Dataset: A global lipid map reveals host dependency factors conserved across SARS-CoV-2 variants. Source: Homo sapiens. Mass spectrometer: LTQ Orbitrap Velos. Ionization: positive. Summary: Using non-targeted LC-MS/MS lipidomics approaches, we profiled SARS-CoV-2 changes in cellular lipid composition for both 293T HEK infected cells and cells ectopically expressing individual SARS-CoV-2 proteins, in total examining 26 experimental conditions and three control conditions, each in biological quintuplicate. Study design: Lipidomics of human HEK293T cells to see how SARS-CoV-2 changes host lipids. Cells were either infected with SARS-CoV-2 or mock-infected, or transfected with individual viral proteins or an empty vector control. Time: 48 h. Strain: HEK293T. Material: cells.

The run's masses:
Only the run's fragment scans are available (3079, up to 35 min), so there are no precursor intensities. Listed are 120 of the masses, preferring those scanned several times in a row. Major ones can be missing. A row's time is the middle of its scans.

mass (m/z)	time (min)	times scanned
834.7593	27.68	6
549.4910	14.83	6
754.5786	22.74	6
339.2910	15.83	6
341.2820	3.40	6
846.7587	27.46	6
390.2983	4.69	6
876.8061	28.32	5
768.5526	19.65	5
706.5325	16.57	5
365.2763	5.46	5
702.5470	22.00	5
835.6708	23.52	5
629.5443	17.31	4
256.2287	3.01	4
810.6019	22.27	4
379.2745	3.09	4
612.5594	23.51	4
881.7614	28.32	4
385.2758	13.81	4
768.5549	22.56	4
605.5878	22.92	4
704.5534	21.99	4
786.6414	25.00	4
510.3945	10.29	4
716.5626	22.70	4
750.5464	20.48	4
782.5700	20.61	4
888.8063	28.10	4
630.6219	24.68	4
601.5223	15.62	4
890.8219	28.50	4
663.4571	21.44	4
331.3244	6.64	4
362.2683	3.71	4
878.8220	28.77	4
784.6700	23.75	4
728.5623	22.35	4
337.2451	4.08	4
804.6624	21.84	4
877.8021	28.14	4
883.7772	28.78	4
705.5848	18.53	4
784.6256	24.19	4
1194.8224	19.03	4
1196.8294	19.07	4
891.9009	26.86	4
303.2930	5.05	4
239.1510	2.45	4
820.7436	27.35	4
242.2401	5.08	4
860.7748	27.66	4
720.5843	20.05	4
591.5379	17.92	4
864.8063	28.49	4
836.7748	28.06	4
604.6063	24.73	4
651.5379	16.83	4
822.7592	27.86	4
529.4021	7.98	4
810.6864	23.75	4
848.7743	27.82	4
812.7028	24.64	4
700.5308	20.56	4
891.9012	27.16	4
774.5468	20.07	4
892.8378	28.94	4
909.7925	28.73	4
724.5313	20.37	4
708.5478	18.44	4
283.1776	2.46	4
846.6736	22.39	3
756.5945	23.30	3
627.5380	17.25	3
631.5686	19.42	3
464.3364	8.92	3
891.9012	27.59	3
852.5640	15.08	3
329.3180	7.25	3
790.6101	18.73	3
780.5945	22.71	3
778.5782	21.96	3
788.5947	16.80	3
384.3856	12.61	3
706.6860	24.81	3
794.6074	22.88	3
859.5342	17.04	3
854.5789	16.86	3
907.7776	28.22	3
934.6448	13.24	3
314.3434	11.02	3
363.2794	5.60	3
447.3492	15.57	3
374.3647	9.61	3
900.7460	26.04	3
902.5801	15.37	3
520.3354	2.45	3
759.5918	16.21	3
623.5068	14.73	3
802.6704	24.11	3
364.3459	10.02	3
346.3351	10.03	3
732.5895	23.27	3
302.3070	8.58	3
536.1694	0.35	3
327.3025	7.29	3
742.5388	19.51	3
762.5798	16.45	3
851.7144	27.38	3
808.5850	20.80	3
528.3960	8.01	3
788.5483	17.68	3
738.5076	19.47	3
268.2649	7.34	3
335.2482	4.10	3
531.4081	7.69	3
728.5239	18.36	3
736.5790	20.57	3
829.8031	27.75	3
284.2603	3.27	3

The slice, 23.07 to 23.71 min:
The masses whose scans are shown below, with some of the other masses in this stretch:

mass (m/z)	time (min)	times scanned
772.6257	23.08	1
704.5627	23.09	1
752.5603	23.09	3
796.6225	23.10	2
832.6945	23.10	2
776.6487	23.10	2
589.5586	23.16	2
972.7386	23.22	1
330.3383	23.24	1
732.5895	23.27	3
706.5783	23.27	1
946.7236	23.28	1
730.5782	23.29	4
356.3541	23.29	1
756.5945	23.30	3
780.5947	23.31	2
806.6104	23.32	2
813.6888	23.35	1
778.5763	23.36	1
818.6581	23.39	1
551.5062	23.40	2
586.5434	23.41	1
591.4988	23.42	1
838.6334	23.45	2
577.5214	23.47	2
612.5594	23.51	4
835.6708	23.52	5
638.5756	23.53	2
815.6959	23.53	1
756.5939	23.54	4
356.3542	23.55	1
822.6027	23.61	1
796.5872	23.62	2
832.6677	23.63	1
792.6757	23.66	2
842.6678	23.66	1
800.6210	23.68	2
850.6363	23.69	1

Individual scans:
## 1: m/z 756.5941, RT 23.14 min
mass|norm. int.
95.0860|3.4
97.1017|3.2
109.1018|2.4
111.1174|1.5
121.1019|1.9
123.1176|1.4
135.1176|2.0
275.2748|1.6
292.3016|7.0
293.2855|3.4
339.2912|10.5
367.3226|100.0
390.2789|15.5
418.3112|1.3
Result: The ion is C43H83NO7P+. Confidence 0.99. Likely class: Glycerophospholipids.
Peak formulas, by exact mass:
- 292.3016 C20H38N+
- 339.2912 C21H39O3+
- 367.3226 C23H43O3+
- 390.2789 C20H41NO4P+

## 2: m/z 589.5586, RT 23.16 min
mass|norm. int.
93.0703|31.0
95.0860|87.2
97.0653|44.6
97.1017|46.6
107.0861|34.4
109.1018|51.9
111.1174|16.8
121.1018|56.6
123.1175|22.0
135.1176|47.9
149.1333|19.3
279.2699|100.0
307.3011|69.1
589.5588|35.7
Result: The ion is C39H73O3+. Confidence 0.99.
Peak formulas, by exact mass:
- 93.0703 C7H9+
- 95.0860 C7H11+
- 97.0653 C6H9O+
- 97.1017 C7H13+
- 107.0861 C8H11+
- 109.1018 C8H13+
- 111.1174 C8H15+
- 121.1018 C9H13+
- 123.1175 C9H15+
- 135.1176 C10H15+
- 149.1333 C11H17+
- 279.2699 C19H35O+
- 307.3011 C21H39O+
- 589.5588 C39H73O3+ (precursor)

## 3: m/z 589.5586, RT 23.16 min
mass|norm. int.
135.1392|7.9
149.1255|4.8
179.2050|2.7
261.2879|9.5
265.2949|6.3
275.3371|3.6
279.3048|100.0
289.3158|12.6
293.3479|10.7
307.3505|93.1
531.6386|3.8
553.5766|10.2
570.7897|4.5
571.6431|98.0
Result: Ion formula probably C39H73O3+. A better scan would help confirm this. Some main peaks are unassigned, so the spectrum may be mixed.

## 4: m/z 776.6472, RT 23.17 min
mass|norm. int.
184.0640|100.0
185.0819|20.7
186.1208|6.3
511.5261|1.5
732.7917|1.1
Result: Ion formula probably C44H89NO7P+. The selected precursor is its M+2 isotope peak.

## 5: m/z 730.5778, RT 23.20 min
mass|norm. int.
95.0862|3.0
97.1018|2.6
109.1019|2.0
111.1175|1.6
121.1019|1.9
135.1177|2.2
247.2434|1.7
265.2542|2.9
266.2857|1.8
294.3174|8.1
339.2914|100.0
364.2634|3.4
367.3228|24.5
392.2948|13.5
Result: The ion is C41H81NO7P+. Confidence 0.99. Likely class: Glycerophospholipids.
Peak formulas, by exact mass:
- 294.3174 C20H40N+
- 339.2914 C21H39O3+
- 367.3228 C23H43O3+
- 392.2948 C20H43NO4P+

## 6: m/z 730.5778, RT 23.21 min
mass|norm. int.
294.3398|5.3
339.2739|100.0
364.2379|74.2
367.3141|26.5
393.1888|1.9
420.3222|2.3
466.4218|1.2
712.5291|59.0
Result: Ion formula probably C41H81NO7P+. A better scan would help confirm this.

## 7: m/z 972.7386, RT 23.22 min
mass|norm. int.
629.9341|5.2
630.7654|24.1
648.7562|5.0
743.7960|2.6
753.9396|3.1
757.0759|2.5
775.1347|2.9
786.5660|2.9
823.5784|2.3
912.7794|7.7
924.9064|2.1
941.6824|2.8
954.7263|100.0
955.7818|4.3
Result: Ion formula probably C54H102NO13+.

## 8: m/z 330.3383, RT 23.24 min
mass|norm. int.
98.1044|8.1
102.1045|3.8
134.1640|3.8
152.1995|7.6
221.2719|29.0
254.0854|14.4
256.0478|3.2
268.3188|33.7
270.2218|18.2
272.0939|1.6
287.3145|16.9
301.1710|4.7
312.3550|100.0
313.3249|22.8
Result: The ion is C20H44NO2+. Some main peaks are unassigned, so the spectrum may be mixed.

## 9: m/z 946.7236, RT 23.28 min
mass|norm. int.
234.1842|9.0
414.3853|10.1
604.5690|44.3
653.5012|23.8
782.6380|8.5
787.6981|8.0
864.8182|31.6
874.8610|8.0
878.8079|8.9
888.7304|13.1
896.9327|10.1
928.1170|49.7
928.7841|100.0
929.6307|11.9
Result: Ion formula probably C52H100NO13+. A better scan would help confirm this.

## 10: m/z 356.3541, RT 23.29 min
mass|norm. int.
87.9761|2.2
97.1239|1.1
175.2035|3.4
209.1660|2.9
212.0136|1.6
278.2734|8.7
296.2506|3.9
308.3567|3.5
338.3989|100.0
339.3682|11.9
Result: The ion is C22H46NO2+. Some main peaks are unassigned, so the spectrum may be mixed.

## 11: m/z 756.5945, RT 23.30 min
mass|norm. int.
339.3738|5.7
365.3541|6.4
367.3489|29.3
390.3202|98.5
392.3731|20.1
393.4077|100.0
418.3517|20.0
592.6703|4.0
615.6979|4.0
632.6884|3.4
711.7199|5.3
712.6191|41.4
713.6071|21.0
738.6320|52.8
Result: Ion formula probably C43H83NO7P+. A better scan would help confirm this.

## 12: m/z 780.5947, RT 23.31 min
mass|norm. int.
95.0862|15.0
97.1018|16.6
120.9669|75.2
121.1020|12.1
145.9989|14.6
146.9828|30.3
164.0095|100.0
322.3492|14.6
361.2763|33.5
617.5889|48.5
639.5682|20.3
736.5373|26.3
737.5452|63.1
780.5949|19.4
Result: Ion formula probably C45H83NO7P+.

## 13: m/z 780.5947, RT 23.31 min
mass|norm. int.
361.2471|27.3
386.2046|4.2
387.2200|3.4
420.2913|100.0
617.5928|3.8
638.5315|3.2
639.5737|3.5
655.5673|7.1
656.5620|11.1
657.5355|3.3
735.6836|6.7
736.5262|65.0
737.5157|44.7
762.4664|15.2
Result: Ion formula probably C45H83NO7P+.

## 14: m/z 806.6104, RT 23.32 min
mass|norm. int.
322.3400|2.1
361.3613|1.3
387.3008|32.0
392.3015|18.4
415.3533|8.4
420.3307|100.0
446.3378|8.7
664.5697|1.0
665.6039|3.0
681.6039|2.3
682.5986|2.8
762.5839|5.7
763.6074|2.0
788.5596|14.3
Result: The ion is C47H85NO7P+.

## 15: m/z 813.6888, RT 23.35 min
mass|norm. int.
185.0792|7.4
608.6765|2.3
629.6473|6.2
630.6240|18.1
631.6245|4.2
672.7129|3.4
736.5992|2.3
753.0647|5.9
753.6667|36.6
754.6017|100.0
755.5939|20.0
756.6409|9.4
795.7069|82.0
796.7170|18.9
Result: Ion formula probably C47H94N2O6P+. A better scan would help confirm this.

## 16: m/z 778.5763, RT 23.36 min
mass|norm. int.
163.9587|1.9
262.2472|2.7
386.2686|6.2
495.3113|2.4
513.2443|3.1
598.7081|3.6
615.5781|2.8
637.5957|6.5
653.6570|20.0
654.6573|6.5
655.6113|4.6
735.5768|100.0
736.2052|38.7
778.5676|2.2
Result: Ion formula probably C43H82NNaO7P+. A better scan would help confirm this. Some main peaks are unassigned, so the spectrum may be mixed.

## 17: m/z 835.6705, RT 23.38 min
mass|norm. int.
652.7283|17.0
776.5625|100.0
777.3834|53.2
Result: The ion is C47H93N2NaO6P+. A better scan would help confirm this. Some main peaks are unassigned, so the spectrum may be mixed.

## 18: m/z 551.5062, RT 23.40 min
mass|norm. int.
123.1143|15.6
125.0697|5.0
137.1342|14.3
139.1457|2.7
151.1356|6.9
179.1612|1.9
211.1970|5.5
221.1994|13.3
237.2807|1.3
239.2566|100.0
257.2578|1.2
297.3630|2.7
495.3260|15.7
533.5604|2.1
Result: The ion is C35H67O4+. A better scan would help confirm this. Some main peaks are unassigned, so the spectrum may be mixed.

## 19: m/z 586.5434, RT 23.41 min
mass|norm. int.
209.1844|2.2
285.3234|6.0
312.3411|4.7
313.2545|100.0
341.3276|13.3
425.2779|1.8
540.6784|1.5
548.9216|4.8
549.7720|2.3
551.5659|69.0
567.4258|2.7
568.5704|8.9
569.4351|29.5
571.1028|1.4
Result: Ion formula probably C35H72NO5+. A better scan would help confirm this.

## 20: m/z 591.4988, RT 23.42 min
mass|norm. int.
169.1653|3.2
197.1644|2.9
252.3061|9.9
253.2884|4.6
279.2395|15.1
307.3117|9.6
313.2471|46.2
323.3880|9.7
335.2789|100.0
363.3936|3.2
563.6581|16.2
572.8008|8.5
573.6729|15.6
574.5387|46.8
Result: Ion formula probably C35H68NaO5+. Another ion of the same compound would help confirm this.

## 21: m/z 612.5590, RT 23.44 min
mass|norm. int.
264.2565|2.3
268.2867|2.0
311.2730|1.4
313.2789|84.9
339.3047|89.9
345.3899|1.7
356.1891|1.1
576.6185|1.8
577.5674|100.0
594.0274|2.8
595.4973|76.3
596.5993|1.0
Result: The ion is C37H74NO5+. A better scan would help confirm this. Some main peaks are unassigned, so the spectrum may be mixed.

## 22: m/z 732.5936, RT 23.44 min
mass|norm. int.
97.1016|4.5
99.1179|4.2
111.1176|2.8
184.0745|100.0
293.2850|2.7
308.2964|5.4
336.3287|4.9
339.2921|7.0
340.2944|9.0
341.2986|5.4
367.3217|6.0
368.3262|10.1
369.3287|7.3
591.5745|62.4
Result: Ion formula probably C41H83NO7P+. Confidence 0.81. Likely class: Glycerophospholipids.
Peak formulas, by exact mass:
- 97.1016 C7H13+
- 99.1179 C7H15+
- 184.0745 C5H15NO4P+
- 308.2964 C20H38NO+
- 336.3287 C22H42NO+
- 339.2921 C21H39O3+
- 367.3217 C23H43O3+
- 591.5745 C39H75O3+ (C2H8NO4P lost)

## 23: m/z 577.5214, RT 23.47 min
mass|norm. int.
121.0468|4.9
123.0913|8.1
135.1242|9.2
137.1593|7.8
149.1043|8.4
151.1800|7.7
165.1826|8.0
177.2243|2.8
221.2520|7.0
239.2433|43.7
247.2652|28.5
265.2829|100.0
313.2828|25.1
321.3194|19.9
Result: The ion is C37H69O4+. A better scan would help confirm this. Some main peaks are unassigned, so the spectrum may be mixed.

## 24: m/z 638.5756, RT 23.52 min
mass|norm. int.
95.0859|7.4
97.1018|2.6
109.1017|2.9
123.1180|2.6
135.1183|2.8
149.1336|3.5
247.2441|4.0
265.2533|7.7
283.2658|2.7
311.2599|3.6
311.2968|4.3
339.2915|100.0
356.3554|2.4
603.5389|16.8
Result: Level 3: DG 18:1_18:1 | C39H72O5 | [M+NH4]+.
Peak formulas, by exact mass:
- 95.0859 C7H11+
- 247.2441 C18H31+
- 265.2533 C18H33O+
- 311.2968 C20H39O2+
- 339.2915 C21H39O3+
- 603.5389 C39H71O4+ (H2O + NH3 lost)

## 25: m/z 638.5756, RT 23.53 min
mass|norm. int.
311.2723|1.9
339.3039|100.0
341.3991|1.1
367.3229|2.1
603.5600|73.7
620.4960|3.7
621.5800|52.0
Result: The ion is C39H76NO5+. A better scan would help confirm this.

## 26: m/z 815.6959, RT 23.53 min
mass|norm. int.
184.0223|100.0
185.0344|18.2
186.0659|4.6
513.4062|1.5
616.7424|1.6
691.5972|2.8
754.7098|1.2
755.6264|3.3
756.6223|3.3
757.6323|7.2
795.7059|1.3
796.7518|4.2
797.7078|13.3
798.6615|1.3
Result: Ion formula probably C47H94N2O6P+. The selected precursor is its M+2 isotope peak.

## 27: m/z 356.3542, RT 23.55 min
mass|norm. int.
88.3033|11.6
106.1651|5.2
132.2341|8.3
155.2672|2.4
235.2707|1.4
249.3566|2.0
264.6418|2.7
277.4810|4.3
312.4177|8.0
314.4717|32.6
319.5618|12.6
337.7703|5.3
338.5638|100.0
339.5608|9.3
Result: The ion is C22H46NO2+. Some main peaks are unassigned, so the spectrum may be mixed.

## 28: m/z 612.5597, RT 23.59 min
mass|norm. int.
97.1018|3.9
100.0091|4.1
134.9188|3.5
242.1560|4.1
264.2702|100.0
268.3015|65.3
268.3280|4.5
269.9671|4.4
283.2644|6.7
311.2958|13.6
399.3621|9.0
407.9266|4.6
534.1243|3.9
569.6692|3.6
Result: Ion formula probably C37H74NO5+. Confidence 0.81.
Peak formulas, by exact mass:
- 264.2702 C18H34N+
- 268.3015 C18H38N+
- 283.2644 C18H35O2+
- 311.2958 C20H39O2+

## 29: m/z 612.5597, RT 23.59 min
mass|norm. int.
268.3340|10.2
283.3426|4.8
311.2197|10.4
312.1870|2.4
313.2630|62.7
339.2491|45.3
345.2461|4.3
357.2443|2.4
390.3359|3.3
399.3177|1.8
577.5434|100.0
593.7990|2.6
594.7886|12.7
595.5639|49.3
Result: Ion formula probably C37H74NO5+.

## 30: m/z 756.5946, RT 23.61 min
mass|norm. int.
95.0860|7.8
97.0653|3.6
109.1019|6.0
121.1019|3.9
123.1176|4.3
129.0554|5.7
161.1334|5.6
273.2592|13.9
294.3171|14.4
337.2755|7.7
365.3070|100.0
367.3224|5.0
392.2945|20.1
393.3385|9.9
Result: The ion is C43H83NO7P+. Confidence 1.00. Likely class: Glycerophospholipids.
Peak formulas, by exact mass:
- 95.0860 C7H11+
- 109.1019 C8H13+
- 123.1176 C9H15+
- 129.0554 C6H9O3+
- 161.1334 C12H17+
- 273.2592 C20H33+
- 294.3171 C20H40N+
- 337.2755 C21H37O3+
- 365.3070 C23H41O3+
- 367.3224 C23H43O3+
- 392.2945 C20H43NO4P+
- 393.3385 C25H45O3+

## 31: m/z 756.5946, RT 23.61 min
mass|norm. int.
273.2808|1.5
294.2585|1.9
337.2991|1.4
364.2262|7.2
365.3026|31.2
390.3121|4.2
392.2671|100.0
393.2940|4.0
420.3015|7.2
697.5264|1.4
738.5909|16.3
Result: Ion formula probably C43H83NO7P+. A better scan would help confirm this.

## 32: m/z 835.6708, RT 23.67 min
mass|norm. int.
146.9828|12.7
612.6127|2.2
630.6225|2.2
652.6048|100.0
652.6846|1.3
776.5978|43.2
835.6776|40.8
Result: [M+Na]+ of SM 42:2;O2, C47H93N2O6P. Confidence 0.95.
Peak formulas, by exact mass:
- 146.9828 C2H5NaO4P+
- 776.5978 C44H84NNaO6P+ (C3H9N lost)
- 835.6776 C47H93N2NaO6P+ (precursor)

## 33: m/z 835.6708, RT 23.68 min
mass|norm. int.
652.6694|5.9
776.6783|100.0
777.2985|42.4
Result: The ion is C47H93N2NaO6P+. A better scan would help confirm this.

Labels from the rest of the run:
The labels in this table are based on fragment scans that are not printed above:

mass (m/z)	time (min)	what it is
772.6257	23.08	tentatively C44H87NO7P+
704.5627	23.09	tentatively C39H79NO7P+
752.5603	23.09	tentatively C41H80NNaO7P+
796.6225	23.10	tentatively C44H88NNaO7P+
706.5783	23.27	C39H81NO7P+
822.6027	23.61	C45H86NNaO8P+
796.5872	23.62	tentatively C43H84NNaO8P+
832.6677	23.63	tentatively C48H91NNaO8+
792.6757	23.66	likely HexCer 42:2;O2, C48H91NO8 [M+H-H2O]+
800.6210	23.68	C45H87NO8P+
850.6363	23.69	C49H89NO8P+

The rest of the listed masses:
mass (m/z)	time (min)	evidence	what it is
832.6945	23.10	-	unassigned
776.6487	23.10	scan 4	perhaps an isotope peak of C44H89NO7P+
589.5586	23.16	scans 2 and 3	C39H73O3+
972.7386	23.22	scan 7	tentatively C54H102NO13+
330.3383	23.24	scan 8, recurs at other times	probably C20H44NO2+ (the spectrum may be mixed) (perhaps background, or a peak's tail)
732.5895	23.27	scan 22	tentatively C41H83NO7P+
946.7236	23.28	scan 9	tentatively C52H100NO13+
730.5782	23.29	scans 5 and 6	C41H81NO7P+
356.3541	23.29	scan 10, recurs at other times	probably C22H46NO2+ (the spectrum may be mixed) (perhaps background, or a peak's tail)
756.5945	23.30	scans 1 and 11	C43H83NO7P+
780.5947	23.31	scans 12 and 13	tentatively C45H83NO7P+
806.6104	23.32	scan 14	probably C47H85NO7P+
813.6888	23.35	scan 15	tentatively C47H94N2O6P+
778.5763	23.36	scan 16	tentatively C43H82NNaO7P+ (the spectrum may be mixed)
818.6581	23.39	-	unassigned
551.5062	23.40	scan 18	probably C35H67O4+ (the spectrum may be mixed)
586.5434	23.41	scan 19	tentatively C35H72NO5+
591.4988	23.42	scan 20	tentatively C35H68NaO5+
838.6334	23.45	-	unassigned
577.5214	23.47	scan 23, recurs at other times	probably C37H69O4+ (the spectrum may be mixed) (perhaps background, or a peak's tail)
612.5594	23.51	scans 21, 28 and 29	probably C37H74NO5+ (the spectrum may be mixed)
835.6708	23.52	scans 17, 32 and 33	SM 42:2;O2, C47H93N2O6P [M+Na]+
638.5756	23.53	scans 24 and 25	DG 18:1_18:1, C39H72O5 [M+NH4]+
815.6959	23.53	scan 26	perhaps an isotope peak of C47H94N2O6P+
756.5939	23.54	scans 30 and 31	C43H83NO7P+
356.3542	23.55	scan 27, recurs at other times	probably C22H46NO2+ (the spectrum may be mixed) (perhaps background, or a peak's tail)
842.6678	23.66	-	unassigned